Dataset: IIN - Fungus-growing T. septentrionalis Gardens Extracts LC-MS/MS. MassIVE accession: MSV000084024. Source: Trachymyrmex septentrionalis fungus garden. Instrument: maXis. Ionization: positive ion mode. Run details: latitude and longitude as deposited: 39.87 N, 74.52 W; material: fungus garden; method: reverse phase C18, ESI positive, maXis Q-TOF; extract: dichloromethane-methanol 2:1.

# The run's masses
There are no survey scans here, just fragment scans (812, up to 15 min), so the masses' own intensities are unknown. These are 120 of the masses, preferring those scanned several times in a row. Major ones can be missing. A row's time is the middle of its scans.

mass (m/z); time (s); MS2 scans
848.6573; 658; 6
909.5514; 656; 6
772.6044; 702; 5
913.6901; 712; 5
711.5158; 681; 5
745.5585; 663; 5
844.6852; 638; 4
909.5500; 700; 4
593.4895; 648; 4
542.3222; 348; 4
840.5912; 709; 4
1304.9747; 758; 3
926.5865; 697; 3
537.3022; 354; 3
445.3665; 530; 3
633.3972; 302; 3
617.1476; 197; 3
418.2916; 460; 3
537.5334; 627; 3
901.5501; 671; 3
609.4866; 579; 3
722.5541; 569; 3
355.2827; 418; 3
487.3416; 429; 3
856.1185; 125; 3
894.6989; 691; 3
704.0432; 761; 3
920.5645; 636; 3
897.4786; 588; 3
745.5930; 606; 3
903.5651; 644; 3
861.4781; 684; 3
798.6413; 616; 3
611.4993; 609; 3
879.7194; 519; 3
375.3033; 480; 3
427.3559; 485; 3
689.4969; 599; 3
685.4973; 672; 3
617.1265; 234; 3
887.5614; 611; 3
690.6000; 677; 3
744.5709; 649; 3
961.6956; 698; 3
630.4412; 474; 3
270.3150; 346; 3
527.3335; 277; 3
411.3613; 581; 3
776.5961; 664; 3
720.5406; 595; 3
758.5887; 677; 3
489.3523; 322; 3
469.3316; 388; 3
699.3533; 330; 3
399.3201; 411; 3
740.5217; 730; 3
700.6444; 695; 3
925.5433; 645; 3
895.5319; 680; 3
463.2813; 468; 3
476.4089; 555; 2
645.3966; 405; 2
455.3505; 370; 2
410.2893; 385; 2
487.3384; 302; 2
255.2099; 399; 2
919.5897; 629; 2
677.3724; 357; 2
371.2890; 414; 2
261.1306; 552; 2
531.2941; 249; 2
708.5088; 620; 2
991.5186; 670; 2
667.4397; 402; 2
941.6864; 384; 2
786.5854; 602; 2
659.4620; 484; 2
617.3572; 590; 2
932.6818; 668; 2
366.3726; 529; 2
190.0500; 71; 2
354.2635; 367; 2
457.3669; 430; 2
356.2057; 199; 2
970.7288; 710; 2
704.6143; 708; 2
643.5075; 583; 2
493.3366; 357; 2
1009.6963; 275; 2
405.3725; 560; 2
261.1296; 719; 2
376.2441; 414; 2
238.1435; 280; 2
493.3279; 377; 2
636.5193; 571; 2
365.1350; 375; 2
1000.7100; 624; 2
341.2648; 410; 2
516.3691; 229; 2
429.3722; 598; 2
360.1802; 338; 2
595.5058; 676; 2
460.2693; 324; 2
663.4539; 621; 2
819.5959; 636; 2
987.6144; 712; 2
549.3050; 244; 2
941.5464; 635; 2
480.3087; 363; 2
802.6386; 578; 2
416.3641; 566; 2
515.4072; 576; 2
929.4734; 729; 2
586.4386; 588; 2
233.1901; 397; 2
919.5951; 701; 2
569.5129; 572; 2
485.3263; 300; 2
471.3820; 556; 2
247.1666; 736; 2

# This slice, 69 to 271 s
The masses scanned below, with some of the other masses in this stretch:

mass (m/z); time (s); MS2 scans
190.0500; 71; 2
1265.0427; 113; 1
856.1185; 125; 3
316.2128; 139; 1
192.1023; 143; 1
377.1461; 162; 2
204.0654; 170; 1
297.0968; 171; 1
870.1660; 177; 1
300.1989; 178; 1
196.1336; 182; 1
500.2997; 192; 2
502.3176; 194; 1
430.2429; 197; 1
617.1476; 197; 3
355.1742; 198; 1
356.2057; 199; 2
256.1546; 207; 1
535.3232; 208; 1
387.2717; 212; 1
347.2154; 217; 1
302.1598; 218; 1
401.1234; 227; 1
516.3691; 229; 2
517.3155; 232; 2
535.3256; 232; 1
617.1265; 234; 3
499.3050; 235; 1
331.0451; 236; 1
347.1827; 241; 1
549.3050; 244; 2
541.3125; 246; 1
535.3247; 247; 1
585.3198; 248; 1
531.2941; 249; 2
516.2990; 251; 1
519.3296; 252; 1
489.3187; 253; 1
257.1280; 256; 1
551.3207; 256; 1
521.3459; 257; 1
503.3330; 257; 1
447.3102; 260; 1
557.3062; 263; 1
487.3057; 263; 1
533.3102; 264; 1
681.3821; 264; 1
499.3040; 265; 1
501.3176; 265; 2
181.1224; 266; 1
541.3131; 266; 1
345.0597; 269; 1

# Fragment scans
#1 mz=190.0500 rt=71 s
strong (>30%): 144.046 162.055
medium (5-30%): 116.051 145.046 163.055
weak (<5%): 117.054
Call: Mass differences fit CO to 162.055, CH2O2 to 144.046, C2H2O3 to 116.051.

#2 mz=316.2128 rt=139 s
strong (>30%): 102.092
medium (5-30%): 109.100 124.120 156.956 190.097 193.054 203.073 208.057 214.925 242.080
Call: Tentative composition C16H30NO5+. A better scan would help confirm this.
Assigned peaks: 109.100 = C8H13+; 102.092 = C5H12NO+

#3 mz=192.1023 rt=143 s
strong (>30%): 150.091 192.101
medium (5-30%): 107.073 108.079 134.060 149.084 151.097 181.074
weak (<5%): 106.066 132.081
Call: Composition C11H14NO2+; not identified further. A better scan would help confirm this.
Assigned peaks: 192.101 = C11H14NO2+ (precursor); 150.091 = C9H12NO+ loss of C2H2O; 134.060 = C8H8NO+ loss of C3H6O; 132.081 = C9H10N+ loss of C2H4O2; 106.066 = C7H8N+ loss of C4H6O2

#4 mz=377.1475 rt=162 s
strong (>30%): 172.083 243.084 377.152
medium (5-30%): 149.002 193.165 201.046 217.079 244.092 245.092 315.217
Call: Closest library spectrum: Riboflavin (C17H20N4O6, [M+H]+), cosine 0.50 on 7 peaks; too weak to name it. Formula candidates: C14H25N4O6S+, score 0.08.

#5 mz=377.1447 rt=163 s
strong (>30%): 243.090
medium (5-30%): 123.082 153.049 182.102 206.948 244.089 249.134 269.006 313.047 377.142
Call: Tentatively Riboflavin, Cc1cc2nc3c(=O)[nH]c(=O)nc-3n(CC(O)C(O)C(O)CO)c2cc1C (C17H20N4O6, [M+H]+). Likely class: Pteridines and derivatives.
Assigned peaks: 377.142 = C17H21N4O6+ (precursor); 153.049 = C3H9N2O5+
Chance of each structure for C17H20N4O6 [M+H]+: Riboflavin, Cc1cc2nc3c(=O)[nH]c(=O)nc-3n(CC(O)C(O)C(O)CO)c2cc1C, p=0.62; Cc1ccc2c(nc3c(=O)[nH]c(=O)nc-3n2CC(O)C(O)C(O)CO)c1C, p=0.09; C=c1nc2c(c(=O)[nH]1)=Nc1cc(C)c(O)cc1N2CC(O)C(O)C(O)CO, p=0.04; not listed, p=0.25

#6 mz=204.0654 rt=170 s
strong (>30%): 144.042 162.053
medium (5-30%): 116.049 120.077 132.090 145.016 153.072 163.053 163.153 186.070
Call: Tentative composition C11H10NO3+. A better scan would help confirm this. Some main peaks are unassigned, so the spectrum may be mixed.

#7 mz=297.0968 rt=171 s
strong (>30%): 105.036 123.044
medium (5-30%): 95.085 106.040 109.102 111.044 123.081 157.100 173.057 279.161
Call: By mass alone: 109.102 C8H13+.

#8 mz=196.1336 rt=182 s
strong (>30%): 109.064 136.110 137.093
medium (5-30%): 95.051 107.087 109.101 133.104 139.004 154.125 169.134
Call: Composition C11H18NO2+; not identified further. Some main peaks are unassigned, so the spectrum may be mixed.

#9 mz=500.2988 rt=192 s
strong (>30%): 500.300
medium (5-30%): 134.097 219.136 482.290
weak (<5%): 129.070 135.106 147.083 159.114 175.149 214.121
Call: Formula candidates: C27H43NNaO6+, score 0.12. Mass differences fit H2O to 482.290. By mass alone: 134.097 C9H12N+, 129.070 C10H9+.

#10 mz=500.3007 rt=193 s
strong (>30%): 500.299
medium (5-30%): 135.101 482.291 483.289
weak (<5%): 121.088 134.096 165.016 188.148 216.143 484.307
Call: Mass differences fit H2O to 482.291. By mass alone: 135.101 C6H15O3+.

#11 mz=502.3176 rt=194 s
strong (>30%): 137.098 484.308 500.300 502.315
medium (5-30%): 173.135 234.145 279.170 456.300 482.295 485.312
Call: Mass differences fit H2O to 484.308.

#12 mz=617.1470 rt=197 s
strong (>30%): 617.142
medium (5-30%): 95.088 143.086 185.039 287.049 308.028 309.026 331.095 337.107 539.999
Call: Tentatively kaempferol-3-O-rutinoside, CC1OC(OCC2OC(Oc3c(-c4ccc(O)cc4)oc4cc(O)cc(O)c4c3=O)C(O)C(O)C2O)C(O)C(O)C1O or a related isomer (C27H30O15, [M+Na]+). Likely class: Flavonoids.
Assigned peaks: 617.142 = C27H30NaO15+ (precursor); 309.026 = C13H9O9+; 143.086 = C11H11+
Chance of each structure for C27H30O15 [M+Na]+: kaempferol-3-O-rutinoside, CC1OC(OCC2OC(Oc3c(-c4ccc(O)cc4)oc4cc(O)cc(O)c4c3=O)C(O)C(O)C2O)C(O)C(O)C1O, p=0.32; Veronicastroside, CC1OC(OC2C(Oc3cc(O)c4c(=O)cc(-c5ccc(O)c(O)c5)oc4c3)OC(CO)C(O)C2O)C(O)C(O)C1O, p=0.07; CC1OC(OC2C(Oc3c(-c4ccc(O)c(O)c4)oc4cccc(O)c4c3=O)OC(CO)C(O)C2O)C(O)C(O)C1O, p=0.05; CC1OC(OCC2OC(Oc3c(-c4ccc(O)c(O)c4)oc4cccc(O)c4c3=O)C(O)C(O)C2O)C(O)C(O)C1O, p=0.05; Datiscetin-3-O-rutinoside, CC1OC(OCC2OC(Oc3c(-c4ccccc4O)oc4cc(O)cc(O)c4c3=O)C(O)C(O)C2O)C(O)C(O)C1O, p=0.03; not listed, p=0.48

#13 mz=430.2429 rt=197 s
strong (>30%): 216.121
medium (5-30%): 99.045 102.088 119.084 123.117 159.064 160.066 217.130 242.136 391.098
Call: Tentative composition C21H36NO8+. Some main peaks are unassigned, so the spectrum may be mixed.

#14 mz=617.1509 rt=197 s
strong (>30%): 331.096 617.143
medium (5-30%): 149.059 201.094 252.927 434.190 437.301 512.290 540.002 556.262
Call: Likely formula C27H30O15 ([M+Na]+, ion C27H30NaO15+). A better scan would help confirm this.
Assigned peaks: 617.143 = C27H30NaO15+ (precursor); 149.059 = C9H9O2+
Chance of each structure for C27H30O15 [M+Na]+: kaempferol-3-O-rutinoside, CC1OC(OCC2OC(Oc3c(-c4ccc(O)cc4)oc4cc(O)cc(O)c4c3=O)C(O)C(O)C2O)C(O)C(O)C1O, p=0.26; Veronicastroside, CC1OC(OC2C(Oc3cc(O)c4c(=O)cc(-c5ccc(O)c(O)c5)oc4c3)OC(CO)C(O)C2O)C(O)C(O)C1O, p=0.06; CC1OC(OC2C(Oc3c(-c4ccc(O)c(O)c4)oc4cccc(O)c4c3=O)OC(CO)C(O)C2O)C(O)C(O)C1O, p=0.04; CC1OC(OCC2OC(Oc3c(-c4ccc(O)c(O)c4)oc4cccc(O)c4c3=O)C(O)C(O)C2O)C(O)C(O)C1O, p=0.04; Datiscetin-3-O-rutinoside, CC1OC(OCC2OC(Oc3c(-c4ccccc4O)oc4cc(O)cc(O)c4c3=O)C(O)C(O)C2O)C(O)C(O)C1O, p=0.03; not listed, p=0.57

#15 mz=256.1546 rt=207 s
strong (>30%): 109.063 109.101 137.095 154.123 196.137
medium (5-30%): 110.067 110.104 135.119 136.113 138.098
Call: Tentative composition C13H22NO4+. Some main peaks are unassigned, so the spectrum may be mixed.

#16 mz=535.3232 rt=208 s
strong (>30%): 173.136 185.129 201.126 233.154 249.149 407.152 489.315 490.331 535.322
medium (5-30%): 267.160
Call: Formula candidates: C29H47N2O5S+, score 0.08. Mass differences fit CH2O2 to 489.315.

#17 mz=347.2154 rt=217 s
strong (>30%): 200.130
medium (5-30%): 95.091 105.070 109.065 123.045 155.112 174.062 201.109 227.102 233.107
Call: By mass alone: 123.045 C7H7O2+, 105.070 C8H9+.

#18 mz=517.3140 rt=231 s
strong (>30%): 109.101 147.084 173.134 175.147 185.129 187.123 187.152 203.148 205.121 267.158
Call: Tentative composition C30H45O7+.

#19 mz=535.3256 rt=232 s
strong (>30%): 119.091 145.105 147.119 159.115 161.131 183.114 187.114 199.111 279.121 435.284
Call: Tentative composition C30H47O8+. This ion alone may not settle the call. Some main peaks are unassigned, so the spectrum may be mixed.

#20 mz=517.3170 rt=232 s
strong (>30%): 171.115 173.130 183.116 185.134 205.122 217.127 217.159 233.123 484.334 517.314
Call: Tentative composition C30H45O7+. A better scan would help confirm this.

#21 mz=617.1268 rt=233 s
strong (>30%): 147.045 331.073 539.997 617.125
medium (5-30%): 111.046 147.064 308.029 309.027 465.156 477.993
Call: Tentatively Tiliroside, O=C(C=Cc1ccc(O)cc1)OCC1OC(Oc2c(-c3ccc(O)cc3)oc3cc(O)cc(O)c3c2=O)C(O)C(O)C1O or a related isomer (C30H26O13, [M+Na]+).

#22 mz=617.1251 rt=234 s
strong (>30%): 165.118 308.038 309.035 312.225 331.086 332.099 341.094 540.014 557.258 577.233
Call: Tentative composition C30H26NaO13+.

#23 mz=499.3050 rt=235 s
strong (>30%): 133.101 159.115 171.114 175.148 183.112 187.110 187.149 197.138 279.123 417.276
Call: Tentative composition C30H43O6+.

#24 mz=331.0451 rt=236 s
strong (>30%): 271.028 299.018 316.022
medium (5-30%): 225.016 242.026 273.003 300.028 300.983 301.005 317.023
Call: Formula candidates: C11H16NaO8S+, score 0.22. Mass differences fit CH4O to 299.018.

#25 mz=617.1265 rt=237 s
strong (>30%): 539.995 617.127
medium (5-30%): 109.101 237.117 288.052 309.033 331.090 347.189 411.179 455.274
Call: Tentative composition C30H26NaO13+. A better scan would help confirm this.

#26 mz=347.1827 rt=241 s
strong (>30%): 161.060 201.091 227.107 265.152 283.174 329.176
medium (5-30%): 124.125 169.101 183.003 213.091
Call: Tentative composition C20H27O5+.
Assigned peaks: 329.176 = C20H25O4+ loss of H2O; 227.107 = C15H15O2+; 213.091 = C14H13O2+; 201.091 = C13H13O2+; 169.101 = C13H13+; 161.060 = C10H9O2+

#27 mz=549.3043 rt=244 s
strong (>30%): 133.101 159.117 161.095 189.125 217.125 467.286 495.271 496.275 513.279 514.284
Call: Composition C30H45O9+; not identified further. A better scan would help confirm this.

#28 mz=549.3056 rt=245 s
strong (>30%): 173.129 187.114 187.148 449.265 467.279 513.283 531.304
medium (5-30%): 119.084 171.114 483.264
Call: Composition C30H45O9+; not identified further. Some main peaks are unassigned, so the spectrum may be mixed.

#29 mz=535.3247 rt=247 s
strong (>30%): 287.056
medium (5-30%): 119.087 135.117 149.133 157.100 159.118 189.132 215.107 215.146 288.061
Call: By mass alone: 149.133 C11H17+, 135.117 C10H15+.

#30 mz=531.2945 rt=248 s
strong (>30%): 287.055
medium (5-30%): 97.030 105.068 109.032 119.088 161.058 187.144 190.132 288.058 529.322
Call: Tentative composition C30H43O8+. This ion alone may not settle the call.
Assigned peaks: 287.055 = C15H11O6+; 161.058 = C10H9O2+

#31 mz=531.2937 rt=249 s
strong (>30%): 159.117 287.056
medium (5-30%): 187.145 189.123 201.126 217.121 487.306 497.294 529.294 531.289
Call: Tentative composition C30H43O8+. This ion alone may not settle the call.

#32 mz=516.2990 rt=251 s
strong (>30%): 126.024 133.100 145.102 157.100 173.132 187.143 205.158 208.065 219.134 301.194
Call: Tentative composition C26H46NO7S+. Likely class: Steroids and steroid derivatives.
Assigned peaks: 208.065 = C7H14NO4S+; 205.158 = C14H21O+; 173.132 = C13H17+; 157.100 = C12H13+; 145.102 = C11H13+; 133.100 = C10H13+

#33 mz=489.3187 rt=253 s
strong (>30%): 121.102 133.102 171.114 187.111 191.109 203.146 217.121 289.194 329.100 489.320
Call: By mass alone: 133.102 C10H13+, 121.102 C9H13+.

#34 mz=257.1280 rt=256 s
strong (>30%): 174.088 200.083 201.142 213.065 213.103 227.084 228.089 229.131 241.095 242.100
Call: Composition C15H17N2O2+; not identified further. Some main peaks are unassigned, so the spectrum may be mixed.

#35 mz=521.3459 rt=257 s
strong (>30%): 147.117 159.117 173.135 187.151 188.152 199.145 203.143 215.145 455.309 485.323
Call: Composition C30H49O7+; not identified further. Some main peaks are unassigned, so the spectrum may be mixed.

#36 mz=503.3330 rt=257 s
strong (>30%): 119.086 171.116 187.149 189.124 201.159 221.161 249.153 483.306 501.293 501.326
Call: Tentative composition C30H47O6+. A better scan would help confirm this.

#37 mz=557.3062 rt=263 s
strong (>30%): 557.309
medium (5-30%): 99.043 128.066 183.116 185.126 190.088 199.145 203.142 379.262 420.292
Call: Unassigned.

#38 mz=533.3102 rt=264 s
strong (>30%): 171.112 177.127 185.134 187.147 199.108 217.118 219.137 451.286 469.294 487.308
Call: Likely formula C30H44O8 ([M+H]+, ion C30H45O8+).
Assigned peaks: 487.308 = C29H43O6+ loss of CH2O2; 469.294 = C29H41O5+ loss of CH2O2 + H2O; 451.286 = C29H39O4+; 219.137 = C14H19O2+; 187.147 = C14H19+; 177.127 = C12H17O+

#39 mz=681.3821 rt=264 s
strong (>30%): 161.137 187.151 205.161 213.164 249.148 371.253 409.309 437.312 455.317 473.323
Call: Composition C36H57O12+; not identified further.
Assigned peaks: 473.323 = C29H45O5+; 455.317 = C29H43O4+; 437.312 = C22H45O8+; 409.309 = C28H41O2+; 249.148 = C15H21O3+; 213.164 = C16H21+
Chance of each structure for C36H56O12 [M+H]+: Suavissimoside R1, CC1CCC2(C(=O)OC3OC(CO)C(O)C(O)C3O)CCC3(C)C(=CCC4C5(C)CC(O)C(O)C(C)(C(=O)O)C5CCC43C)C2C1(C)O, p=0.08; Tenuifolin, CC1(C)CCC2(C(=O)O)CCC3(CO)C(=CCC4C5(C)CC(O)C(OC6OC(CO)C(O)C(O)C6O)C(C)(C(=O)O)C5CCC43C)C2C1, p=0.05; not listed, p=0.87

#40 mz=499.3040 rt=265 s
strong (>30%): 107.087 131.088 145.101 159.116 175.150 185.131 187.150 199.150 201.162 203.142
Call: By mass alone: 145.101 C11H13+.

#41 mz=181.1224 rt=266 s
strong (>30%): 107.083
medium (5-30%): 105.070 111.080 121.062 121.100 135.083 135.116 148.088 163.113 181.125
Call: Likely formula C11H16O2 ([M+H]+, ion C11H17O2+). Some main peaks are unassigned, so the spectrum may be mixed.

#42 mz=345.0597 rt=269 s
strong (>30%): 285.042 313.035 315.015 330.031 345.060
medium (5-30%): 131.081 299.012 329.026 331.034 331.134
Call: Tentative composition C17H13O8+. Some main peaks are unassigned, so the spectrum may be mixed.

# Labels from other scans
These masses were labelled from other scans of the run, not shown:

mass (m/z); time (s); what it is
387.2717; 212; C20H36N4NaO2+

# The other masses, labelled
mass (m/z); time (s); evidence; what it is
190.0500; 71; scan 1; unknown
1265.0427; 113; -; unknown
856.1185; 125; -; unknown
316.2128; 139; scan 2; tentatively C16H30NO5+
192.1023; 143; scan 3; probably C11H14NO2+
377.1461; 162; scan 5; tentatively Riboflavin, C17H20N4O6 [M+H]+
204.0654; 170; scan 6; tentatively C11H10NO3+ (the spectrum may be mixed)
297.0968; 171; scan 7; unknown
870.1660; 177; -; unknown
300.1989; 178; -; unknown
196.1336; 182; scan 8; probably C11H18NO2+ (the spectrum may be mixed)
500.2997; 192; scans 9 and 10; unknown
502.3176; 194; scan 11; unknown
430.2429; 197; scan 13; tentatively C21H36NO8+ (the spectrum may be mixed)
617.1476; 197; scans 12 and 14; tentatively kaempferol-3-O-rutinoside or an isomer, C27H30O15 [M+Na]+
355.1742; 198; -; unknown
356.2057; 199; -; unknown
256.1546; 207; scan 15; tentatively C13H22NO4+ (the spectrum may be mixed)
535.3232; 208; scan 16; unknown
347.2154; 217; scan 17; unknown
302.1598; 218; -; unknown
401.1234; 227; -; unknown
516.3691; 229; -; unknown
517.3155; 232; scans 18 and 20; tentatively C30H45O7+
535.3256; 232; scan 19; tentatively C30H47O8+ (the spectrum may be mixed)
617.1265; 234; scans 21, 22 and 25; tentatively Tiliroside or an isomer, C30H26O13 [M+Na]+
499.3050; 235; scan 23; tentatively C30H43O6+
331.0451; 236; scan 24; unknown
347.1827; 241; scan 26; tentatively C20H27O5+
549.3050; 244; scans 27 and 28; probably C30H45O9+
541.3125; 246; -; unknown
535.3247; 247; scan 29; unknown
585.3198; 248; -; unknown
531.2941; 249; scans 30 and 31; tentatively C30H43O8+
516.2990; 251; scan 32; tentatively C26H46NO7S+
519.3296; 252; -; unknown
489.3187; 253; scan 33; unknown
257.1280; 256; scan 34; probably C15H17N2O2+ (the spectrum may be mixed)
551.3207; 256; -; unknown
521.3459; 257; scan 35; probably C30H49O7+ (the spectrum may be mixed)
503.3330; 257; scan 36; tentatively C30H47O6+
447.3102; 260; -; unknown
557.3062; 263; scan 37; unknown
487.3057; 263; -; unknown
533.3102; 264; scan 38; probably C30H44O8 [M+H]+
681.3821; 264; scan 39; C36H57O12+
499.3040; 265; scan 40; unknown
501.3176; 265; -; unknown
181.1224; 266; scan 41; probably C11H16O2 [M+H]+ (the spectrum may be mixed)
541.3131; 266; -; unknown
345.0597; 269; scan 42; tentatively C17H13O8+ (the spectrum may be mixed)